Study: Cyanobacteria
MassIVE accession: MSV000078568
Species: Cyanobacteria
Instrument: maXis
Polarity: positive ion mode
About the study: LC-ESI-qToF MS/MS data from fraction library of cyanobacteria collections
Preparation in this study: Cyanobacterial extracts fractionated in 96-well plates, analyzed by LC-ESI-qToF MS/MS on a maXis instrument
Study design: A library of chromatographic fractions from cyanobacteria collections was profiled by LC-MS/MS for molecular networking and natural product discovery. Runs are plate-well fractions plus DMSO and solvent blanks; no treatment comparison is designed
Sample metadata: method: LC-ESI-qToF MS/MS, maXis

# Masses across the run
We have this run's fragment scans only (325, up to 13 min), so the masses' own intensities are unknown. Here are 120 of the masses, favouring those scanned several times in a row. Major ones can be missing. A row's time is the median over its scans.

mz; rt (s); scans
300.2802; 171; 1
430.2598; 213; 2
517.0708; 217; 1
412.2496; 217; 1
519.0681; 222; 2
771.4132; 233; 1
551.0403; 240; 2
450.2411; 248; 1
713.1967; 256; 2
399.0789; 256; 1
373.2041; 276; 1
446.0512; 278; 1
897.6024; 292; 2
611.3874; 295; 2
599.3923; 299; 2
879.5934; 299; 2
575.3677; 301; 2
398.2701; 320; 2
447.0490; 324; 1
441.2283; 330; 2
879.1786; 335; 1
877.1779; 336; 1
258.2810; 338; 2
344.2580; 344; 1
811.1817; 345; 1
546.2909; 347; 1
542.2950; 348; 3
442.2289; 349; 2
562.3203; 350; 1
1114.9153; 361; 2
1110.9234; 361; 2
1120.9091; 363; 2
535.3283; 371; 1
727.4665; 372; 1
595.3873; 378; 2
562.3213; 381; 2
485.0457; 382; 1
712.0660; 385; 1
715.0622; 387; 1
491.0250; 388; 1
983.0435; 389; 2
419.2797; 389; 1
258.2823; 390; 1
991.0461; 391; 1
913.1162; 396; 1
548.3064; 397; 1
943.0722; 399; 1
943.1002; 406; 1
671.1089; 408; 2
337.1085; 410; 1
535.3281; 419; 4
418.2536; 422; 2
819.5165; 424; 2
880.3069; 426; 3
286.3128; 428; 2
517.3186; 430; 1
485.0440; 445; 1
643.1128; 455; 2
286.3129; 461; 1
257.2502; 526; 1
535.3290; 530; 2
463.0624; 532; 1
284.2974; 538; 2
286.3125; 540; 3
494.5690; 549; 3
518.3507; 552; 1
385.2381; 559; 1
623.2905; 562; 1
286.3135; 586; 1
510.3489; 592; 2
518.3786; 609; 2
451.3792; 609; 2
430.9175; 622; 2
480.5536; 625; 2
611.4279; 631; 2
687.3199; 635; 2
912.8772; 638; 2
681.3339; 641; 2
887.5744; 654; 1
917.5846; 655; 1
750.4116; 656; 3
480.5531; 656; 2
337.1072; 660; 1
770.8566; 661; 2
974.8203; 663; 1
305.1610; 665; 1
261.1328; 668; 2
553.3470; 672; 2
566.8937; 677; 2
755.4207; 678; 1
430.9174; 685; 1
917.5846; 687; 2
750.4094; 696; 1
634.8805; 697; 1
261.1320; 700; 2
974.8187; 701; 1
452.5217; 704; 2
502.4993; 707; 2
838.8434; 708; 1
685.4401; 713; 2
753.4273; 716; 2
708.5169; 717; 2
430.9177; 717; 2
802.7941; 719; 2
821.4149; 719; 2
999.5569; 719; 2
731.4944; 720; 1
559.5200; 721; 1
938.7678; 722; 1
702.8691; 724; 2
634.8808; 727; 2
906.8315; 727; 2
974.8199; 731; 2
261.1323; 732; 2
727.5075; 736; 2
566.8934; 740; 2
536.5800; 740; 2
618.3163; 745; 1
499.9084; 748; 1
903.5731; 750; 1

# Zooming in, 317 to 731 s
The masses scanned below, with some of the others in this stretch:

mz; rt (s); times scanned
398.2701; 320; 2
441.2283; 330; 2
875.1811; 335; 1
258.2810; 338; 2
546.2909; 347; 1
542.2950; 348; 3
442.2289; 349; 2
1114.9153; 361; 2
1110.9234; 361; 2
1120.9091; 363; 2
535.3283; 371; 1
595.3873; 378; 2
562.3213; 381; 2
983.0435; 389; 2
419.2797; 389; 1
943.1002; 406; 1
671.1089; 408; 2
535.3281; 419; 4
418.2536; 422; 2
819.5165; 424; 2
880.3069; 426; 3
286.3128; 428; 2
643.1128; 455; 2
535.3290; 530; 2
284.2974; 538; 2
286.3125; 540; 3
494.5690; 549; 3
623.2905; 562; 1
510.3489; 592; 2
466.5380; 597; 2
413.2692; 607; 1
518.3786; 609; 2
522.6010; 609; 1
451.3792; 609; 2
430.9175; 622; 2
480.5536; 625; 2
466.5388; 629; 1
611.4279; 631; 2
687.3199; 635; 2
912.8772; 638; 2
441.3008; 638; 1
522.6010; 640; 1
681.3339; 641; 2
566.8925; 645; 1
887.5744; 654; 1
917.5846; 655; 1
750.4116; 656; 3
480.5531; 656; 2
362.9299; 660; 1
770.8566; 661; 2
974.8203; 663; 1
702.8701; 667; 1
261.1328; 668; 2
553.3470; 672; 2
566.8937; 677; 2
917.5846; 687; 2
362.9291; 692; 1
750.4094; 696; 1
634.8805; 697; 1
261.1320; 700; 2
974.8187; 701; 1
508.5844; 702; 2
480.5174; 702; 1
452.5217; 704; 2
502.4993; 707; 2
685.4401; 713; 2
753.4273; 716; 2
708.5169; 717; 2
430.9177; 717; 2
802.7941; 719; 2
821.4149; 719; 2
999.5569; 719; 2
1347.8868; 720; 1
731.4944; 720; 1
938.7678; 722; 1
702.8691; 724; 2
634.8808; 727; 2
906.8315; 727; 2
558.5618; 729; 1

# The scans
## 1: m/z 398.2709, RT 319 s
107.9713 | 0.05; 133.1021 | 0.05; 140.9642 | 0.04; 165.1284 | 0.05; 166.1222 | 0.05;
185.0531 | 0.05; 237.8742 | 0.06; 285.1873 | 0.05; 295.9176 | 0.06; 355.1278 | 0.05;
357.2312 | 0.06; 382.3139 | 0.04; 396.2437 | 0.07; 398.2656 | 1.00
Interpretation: Best ion formula, uncertain: C23H37NNaO3+. Another ion of the same compound would help confirm this.

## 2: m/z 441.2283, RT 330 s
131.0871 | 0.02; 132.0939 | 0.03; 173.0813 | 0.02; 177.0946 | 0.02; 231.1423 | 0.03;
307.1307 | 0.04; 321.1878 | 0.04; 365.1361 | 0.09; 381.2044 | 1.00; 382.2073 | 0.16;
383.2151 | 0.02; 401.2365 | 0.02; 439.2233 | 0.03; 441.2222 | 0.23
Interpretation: Best ion formula, uncertain: C24H34NaO6+. Confidence 0.58.
Peak assignments:
307.1307: C18H20NaO3+
321.1878: C22H25O2+
381.2044: C22H30NaO4+ (loss of C2H4O2)
441.2222: C24H34NaO6+ (precursor)

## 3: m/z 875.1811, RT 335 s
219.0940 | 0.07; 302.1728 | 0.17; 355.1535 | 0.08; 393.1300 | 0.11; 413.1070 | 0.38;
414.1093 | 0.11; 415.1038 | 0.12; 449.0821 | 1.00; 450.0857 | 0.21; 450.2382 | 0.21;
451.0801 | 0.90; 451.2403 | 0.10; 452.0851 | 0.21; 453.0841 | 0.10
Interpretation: Best ion formula, uncertain: C40H48Cl4N4NaO4S2+. Another ion of the same compound would help confirm this.

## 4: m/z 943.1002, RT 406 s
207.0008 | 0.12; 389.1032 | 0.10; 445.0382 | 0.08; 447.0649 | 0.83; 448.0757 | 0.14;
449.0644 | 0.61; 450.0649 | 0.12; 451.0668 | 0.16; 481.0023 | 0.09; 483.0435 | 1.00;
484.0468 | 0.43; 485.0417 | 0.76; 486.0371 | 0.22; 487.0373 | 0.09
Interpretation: Best ion formula, uncertain: C40H46Cl6N4NaO4S2+.

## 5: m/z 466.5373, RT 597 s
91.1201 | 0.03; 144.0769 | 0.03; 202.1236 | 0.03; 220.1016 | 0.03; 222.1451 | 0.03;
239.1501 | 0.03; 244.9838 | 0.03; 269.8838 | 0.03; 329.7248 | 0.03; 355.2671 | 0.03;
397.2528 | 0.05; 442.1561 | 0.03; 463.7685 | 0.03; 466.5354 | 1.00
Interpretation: Best ion formula, uncertain: C32H68N+. This scan alone may not settle the call.

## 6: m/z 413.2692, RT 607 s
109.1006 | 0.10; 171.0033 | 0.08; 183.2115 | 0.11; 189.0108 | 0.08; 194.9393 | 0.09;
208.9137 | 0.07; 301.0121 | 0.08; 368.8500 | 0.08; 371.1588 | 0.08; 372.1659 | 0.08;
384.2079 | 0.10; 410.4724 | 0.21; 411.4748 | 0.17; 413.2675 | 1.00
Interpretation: Best ion formula, uncertain: C24H38NaO4+. This scan alone may not settle the call.

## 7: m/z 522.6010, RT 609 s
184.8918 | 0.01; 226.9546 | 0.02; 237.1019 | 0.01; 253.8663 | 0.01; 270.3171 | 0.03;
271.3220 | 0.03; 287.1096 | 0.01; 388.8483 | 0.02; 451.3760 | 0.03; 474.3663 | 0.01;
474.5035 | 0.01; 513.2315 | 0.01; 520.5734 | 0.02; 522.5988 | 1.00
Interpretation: Best ion formula, uncertain: C36H76N+. This scan alone may not settle the call.

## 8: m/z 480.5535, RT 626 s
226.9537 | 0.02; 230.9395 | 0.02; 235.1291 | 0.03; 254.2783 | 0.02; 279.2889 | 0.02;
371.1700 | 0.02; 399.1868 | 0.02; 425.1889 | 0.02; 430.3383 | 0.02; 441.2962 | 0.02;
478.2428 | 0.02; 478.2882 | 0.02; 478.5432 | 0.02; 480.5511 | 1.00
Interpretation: Best ion formula, uncertain: C33H70N+. This scan alone may not settle the call.

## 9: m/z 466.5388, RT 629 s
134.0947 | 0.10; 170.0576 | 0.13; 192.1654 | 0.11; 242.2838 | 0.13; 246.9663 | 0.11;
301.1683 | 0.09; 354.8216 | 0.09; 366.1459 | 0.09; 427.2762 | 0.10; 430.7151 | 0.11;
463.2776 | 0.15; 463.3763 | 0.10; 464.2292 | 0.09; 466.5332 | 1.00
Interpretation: Best ion formula, uncertain: C32H68N+. This scan alone may not settle the call.

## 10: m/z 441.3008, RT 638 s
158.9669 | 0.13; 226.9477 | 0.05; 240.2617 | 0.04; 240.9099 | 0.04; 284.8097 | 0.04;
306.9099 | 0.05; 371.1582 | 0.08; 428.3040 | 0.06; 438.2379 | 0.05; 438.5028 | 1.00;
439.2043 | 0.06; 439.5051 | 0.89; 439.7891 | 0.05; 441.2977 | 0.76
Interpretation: Best ion formula, uncertain: C26H42NaO4+. This scan alone may not settle the call. Some main peaks are unassigned, so the spectrum may be mixed.

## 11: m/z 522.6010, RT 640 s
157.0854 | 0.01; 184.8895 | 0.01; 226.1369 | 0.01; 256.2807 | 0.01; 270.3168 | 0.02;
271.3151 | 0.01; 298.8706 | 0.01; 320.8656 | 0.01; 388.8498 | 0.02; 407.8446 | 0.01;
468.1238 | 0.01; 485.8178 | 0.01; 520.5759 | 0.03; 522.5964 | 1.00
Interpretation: Best ion formula, uncertain: C36H76N+. This scan alone may not settle the call.

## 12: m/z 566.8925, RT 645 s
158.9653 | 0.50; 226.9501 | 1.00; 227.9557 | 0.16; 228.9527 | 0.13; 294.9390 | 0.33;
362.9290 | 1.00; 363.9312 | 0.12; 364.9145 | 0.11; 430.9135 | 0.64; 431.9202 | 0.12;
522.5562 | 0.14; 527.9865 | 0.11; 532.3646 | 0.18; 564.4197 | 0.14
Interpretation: Likely salt cluster ion. This scan alone may not settle the call. Confidence 0.69.

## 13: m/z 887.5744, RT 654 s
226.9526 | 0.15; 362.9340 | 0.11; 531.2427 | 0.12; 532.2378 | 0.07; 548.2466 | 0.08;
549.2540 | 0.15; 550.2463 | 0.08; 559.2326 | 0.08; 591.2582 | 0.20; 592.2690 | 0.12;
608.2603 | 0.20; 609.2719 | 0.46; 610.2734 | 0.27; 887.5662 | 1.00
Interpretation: Best ion formula, uncertain: C55H75N4O6+. Confidence 0.58.
Candidates for C55H74N4O6 [M+H]+, with the chance of each:
Bacteriochlorophyll B, CC=C1c2cc3[nH]c4c(c3C)C(=O)C(C(=O)OC)c4c3nc(cc4[nH]c(cc(n2)C1C)c(C(C)=O)c4C)C(C)C3CCC(=O)OCC=C(C)CCCC(C)CCCC(C)CCCC(C)C (19%)
C=Cc1c2[nH]c(c1C)C=C1NC(=C3c4[nH]c(c(C)c4C(=O)C3C(=O)OC)C=c3[nH]c(c(C=O)c3CC)=C2)C(CCC(=O)OCC=C(C)CCCC(C)CCCC(C)CCCC(C)C)C1C (4%)
C=Cc1c(=CO)c2cc3nc(c4c5nc(cc6[nH]c(cc1[nH]2)c(C)c6CC)=C(C)C5=C(O)C4C(=O)OC)C(CCC(=O)OCC=C(C)CCCC(C)CCCC(C)CCCC(C)C)C3C (4%)
not listed (73%)
Peak assignments:
548.2466: C35H34NO5+
549.2540: C33H33N4O4+
559.2326: C34H31N4O4+
591.2582: C35H35N4O5+
592.2690: C37H38NO6+
609.2719: C35H37N4O6+
887.5662: C55H75N4O6+ (precursor)

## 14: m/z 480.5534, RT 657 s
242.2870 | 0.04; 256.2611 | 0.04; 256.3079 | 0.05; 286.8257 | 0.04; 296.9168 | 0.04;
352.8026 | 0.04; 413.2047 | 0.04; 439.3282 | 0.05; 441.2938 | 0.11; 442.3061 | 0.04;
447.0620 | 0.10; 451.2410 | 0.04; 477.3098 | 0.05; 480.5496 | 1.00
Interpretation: Best ion formula, uncertain: C33H70N+. This scan alone may not settle the call.

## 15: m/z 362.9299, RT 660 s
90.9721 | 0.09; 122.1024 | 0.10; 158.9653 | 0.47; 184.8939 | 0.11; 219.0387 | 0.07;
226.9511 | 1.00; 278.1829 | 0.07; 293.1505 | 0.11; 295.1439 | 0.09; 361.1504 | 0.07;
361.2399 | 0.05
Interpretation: Likely salt cluster ion. Confidence 0.80.

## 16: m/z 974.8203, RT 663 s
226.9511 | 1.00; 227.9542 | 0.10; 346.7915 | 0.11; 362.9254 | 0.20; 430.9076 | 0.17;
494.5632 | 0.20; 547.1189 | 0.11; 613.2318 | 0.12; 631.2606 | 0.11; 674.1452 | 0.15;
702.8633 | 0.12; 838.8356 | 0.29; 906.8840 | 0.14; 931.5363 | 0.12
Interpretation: Best ion formula, uncertain: C63H108NO6+. Some main peaks are unassigned, so the spectrum may be mixed.

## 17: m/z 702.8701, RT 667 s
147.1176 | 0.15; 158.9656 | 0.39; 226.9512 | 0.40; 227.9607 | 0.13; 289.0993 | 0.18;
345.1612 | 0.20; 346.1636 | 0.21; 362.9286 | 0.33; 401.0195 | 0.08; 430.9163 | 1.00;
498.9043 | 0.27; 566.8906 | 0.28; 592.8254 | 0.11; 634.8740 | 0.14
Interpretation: Reads as salt cluster ion (C10H6O16F6Na9+). This scan alone may not settle the call. Confidence 0.86.

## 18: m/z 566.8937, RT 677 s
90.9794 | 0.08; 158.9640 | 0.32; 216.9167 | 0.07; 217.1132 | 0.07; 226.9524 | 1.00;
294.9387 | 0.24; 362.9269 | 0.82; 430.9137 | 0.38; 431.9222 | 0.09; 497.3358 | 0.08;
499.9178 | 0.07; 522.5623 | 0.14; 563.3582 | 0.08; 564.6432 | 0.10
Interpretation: Likely inorganic or metal-containing ion. Confidence 0.80.

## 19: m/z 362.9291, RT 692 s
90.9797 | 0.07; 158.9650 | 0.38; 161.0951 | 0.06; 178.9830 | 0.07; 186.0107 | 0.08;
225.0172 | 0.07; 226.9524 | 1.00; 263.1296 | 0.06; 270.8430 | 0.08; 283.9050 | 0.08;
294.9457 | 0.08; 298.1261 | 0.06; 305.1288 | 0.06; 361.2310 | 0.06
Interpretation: Likely salt cluster ion. Confidence 0.80.

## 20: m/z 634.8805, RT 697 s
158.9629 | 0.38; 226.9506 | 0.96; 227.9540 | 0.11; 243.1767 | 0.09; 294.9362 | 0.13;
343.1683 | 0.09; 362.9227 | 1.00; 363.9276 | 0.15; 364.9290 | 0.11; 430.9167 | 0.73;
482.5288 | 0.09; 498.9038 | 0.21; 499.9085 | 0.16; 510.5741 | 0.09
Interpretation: Likely salt cluster ion. Confidence 0.80.

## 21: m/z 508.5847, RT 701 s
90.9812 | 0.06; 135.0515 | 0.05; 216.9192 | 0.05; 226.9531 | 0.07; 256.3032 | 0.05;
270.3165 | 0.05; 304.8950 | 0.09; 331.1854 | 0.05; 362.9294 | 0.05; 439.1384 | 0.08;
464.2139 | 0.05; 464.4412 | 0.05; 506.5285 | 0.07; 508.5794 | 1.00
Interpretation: Best ion formula, uncertain: C35H74N+. This scan alone may not settle the call.

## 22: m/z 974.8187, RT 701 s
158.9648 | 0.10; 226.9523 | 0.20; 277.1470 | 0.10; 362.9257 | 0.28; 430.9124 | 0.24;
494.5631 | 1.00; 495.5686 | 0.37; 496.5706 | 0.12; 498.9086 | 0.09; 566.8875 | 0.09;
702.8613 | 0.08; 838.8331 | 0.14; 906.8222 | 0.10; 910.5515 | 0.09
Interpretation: Best ion formula, uncertain: C63H108NO6+.

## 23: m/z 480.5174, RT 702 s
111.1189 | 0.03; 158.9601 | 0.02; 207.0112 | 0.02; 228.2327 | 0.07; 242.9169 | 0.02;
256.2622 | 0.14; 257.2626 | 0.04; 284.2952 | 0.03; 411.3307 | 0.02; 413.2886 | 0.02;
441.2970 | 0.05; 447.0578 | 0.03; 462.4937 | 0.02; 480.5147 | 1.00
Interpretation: Best ion formula, uncertain: C32H66NO+. This scan alone may not settle the call.

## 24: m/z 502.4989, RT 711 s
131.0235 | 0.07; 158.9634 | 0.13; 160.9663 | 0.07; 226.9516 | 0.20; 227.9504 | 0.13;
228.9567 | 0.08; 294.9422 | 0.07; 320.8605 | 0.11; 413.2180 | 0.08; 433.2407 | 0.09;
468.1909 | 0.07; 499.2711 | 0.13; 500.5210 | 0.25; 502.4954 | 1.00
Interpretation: Best ion formula, uncertain: C32H65NNaO+. Another ion of the same compound would help confirm this.

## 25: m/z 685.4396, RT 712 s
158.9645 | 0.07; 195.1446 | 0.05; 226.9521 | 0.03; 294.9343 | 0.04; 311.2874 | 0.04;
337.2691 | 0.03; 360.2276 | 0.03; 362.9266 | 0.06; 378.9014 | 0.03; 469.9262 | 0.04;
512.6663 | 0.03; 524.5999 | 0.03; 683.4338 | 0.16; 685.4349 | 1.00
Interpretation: Ion formula C42H63NaO4P+; adduct and structure open. Another ion of the same compound would help confirm this.

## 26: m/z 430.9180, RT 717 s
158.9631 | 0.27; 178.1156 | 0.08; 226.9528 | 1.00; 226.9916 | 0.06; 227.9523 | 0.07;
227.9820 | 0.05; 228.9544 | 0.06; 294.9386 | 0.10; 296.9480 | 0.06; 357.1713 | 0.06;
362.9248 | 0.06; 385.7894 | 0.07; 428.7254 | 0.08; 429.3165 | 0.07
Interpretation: Likely inorganic or metal-containing ion. Confidence 0.80.

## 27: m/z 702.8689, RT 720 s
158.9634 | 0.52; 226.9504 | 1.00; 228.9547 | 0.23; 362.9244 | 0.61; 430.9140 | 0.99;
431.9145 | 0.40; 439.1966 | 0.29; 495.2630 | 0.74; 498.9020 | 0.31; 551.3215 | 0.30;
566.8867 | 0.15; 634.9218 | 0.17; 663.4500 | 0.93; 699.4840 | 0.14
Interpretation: Likely salt cluster ion. This scan alone may not settle the call. Confidence 0.81.

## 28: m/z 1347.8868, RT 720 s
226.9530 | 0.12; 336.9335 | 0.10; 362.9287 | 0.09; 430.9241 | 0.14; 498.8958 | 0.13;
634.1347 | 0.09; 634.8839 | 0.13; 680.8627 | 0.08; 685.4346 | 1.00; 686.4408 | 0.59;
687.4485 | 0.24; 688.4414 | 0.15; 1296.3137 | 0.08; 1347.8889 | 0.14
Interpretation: Ion formula C84H126NaO8P2+; adduct and structure open. Another ion of the same compound would help confirm this. Some main peaks are unassigned, so the spectrum may be mixed.

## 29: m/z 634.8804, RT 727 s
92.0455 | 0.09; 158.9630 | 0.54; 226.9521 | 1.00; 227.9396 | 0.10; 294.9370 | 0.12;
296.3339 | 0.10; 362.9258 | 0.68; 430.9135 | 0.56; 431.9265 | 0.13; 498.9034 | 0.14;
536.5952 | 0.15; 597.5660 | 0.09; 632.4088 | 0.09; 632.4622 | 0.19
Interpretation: Likely salt cluster ion. This scan alone may not settle the call. Confidence 0.78.

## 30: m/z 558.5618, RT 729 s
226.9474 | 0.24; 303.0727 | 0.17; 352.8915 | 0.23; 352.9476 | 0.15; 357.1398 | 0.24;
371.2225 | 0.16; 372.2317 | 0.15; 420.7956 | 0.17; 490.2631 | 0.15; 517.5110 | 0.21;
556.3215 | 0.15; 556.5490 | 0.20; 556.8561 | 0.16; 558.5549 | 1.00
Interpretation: Best ion formula, uncertain: C36H73NNaO+. Another ion of the same compound would help confirm this. Some main peaks are unassigned, so the spectrum may be mixed.

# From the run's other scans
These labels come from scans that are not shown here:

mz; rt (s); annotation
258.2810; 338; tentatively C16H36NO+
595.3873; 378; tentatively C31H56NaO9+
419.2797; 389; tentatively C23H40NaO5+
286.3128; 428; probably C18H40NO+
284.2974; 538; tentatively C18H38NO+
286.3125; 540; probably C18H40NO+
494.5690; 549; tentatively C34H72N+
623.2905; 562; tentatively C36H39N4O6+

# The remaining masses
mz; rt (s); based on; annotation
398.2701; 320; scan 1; tentatively C23H37NNaO3+
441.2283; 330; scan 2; tentatively C24H34NaO6+
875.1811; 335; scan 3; tentatively C40H48Cl4N4NaO4S2+
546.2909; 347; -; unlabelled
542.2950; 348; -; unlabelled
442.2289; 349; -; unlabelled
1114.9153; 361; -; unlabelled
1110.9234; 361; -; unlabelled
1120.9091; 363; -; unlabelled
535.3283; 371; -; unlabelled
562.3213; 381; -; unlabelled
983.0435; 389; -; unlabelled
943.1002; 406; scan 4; tentatively C40H46Cl6N4NaO4S2+
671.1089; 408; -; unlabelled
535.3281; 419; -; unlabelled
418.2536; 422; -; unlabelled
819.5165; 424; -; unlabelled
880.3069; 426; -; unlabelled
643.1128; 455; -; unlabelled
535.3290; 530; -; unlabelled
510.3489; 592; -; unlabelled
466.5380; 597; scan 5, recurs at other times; tentatively C32H68N+ (perhaps background, or a peak's tail)
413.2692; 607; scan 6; tentatively C24H38NaO4+
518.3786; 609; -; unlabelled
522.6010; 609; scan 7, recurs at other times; tentatively C36H76N+ (perhaps background, or a peak's tail)
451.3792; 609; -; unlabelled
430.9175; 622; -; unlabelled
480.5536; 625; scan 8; tentatively C33H70N+
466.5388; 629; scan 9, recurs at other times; tentatively C32H68N+ (perhaps background, or a peak's tail)
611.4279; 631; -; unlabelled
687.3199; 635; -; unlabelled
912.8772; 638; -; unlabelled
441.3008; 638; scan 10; tentatively C26H42NaO4+ (the spectrum may be mixed)
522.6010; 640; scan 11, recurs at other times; tentatively C36H76N+ (perhaps background, or a peak's tail)
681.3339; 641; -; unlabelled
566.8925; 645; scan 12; probably a salt cluster ion
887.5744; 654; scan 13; tentatively C55H75N4O6+
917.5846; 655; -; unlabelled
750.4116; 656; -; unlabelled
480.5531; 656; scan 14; tentatively C33H70N+
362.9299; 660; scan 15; probably a salt cluster ion
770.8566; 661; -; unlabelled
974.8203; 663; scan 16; tentatively C63H108NO6+ (the spectrum may be mixed)
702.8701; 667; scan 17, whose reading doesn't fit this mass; unlabelled
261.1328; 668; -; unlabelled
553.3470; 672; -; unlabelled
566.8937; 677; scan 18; probably an inorganic or metal-containing ion
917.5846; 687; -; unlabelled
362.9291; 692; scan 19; probably a salt cluster ion
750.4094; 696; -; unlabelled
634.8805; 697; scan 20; probably a salt cluster ion
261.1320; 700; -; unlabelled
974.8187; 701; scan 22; tentatively C63H108NO6+
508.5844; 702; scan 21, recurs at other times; tentatively C35H74N+ (perhaps background, or a peak's tail)
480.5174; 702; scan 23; tentatively C32H66NO+
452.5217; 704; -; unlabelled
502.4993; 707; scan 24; tentatively C32H65NNaO+
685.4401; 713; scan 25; probably C42H63NaO4P+
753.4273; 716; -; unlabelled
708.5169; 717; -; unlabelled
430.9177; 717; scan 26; probably an inorganic or metal-containing ion
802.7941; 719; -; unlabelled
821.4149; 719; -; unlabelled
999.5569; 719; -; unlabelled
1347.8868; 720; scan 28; probably C84H126NaO8P2+ (the spectrum may be mixed)
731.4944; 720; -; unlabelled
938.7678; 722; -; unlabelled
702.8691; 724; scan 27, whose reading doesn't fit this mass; unlabelled
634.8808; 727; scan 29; probably a salt cluster ion
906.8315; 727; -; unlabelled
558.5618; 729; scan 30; tentatively C36H73NNaO+ (the spectrum may be mixed)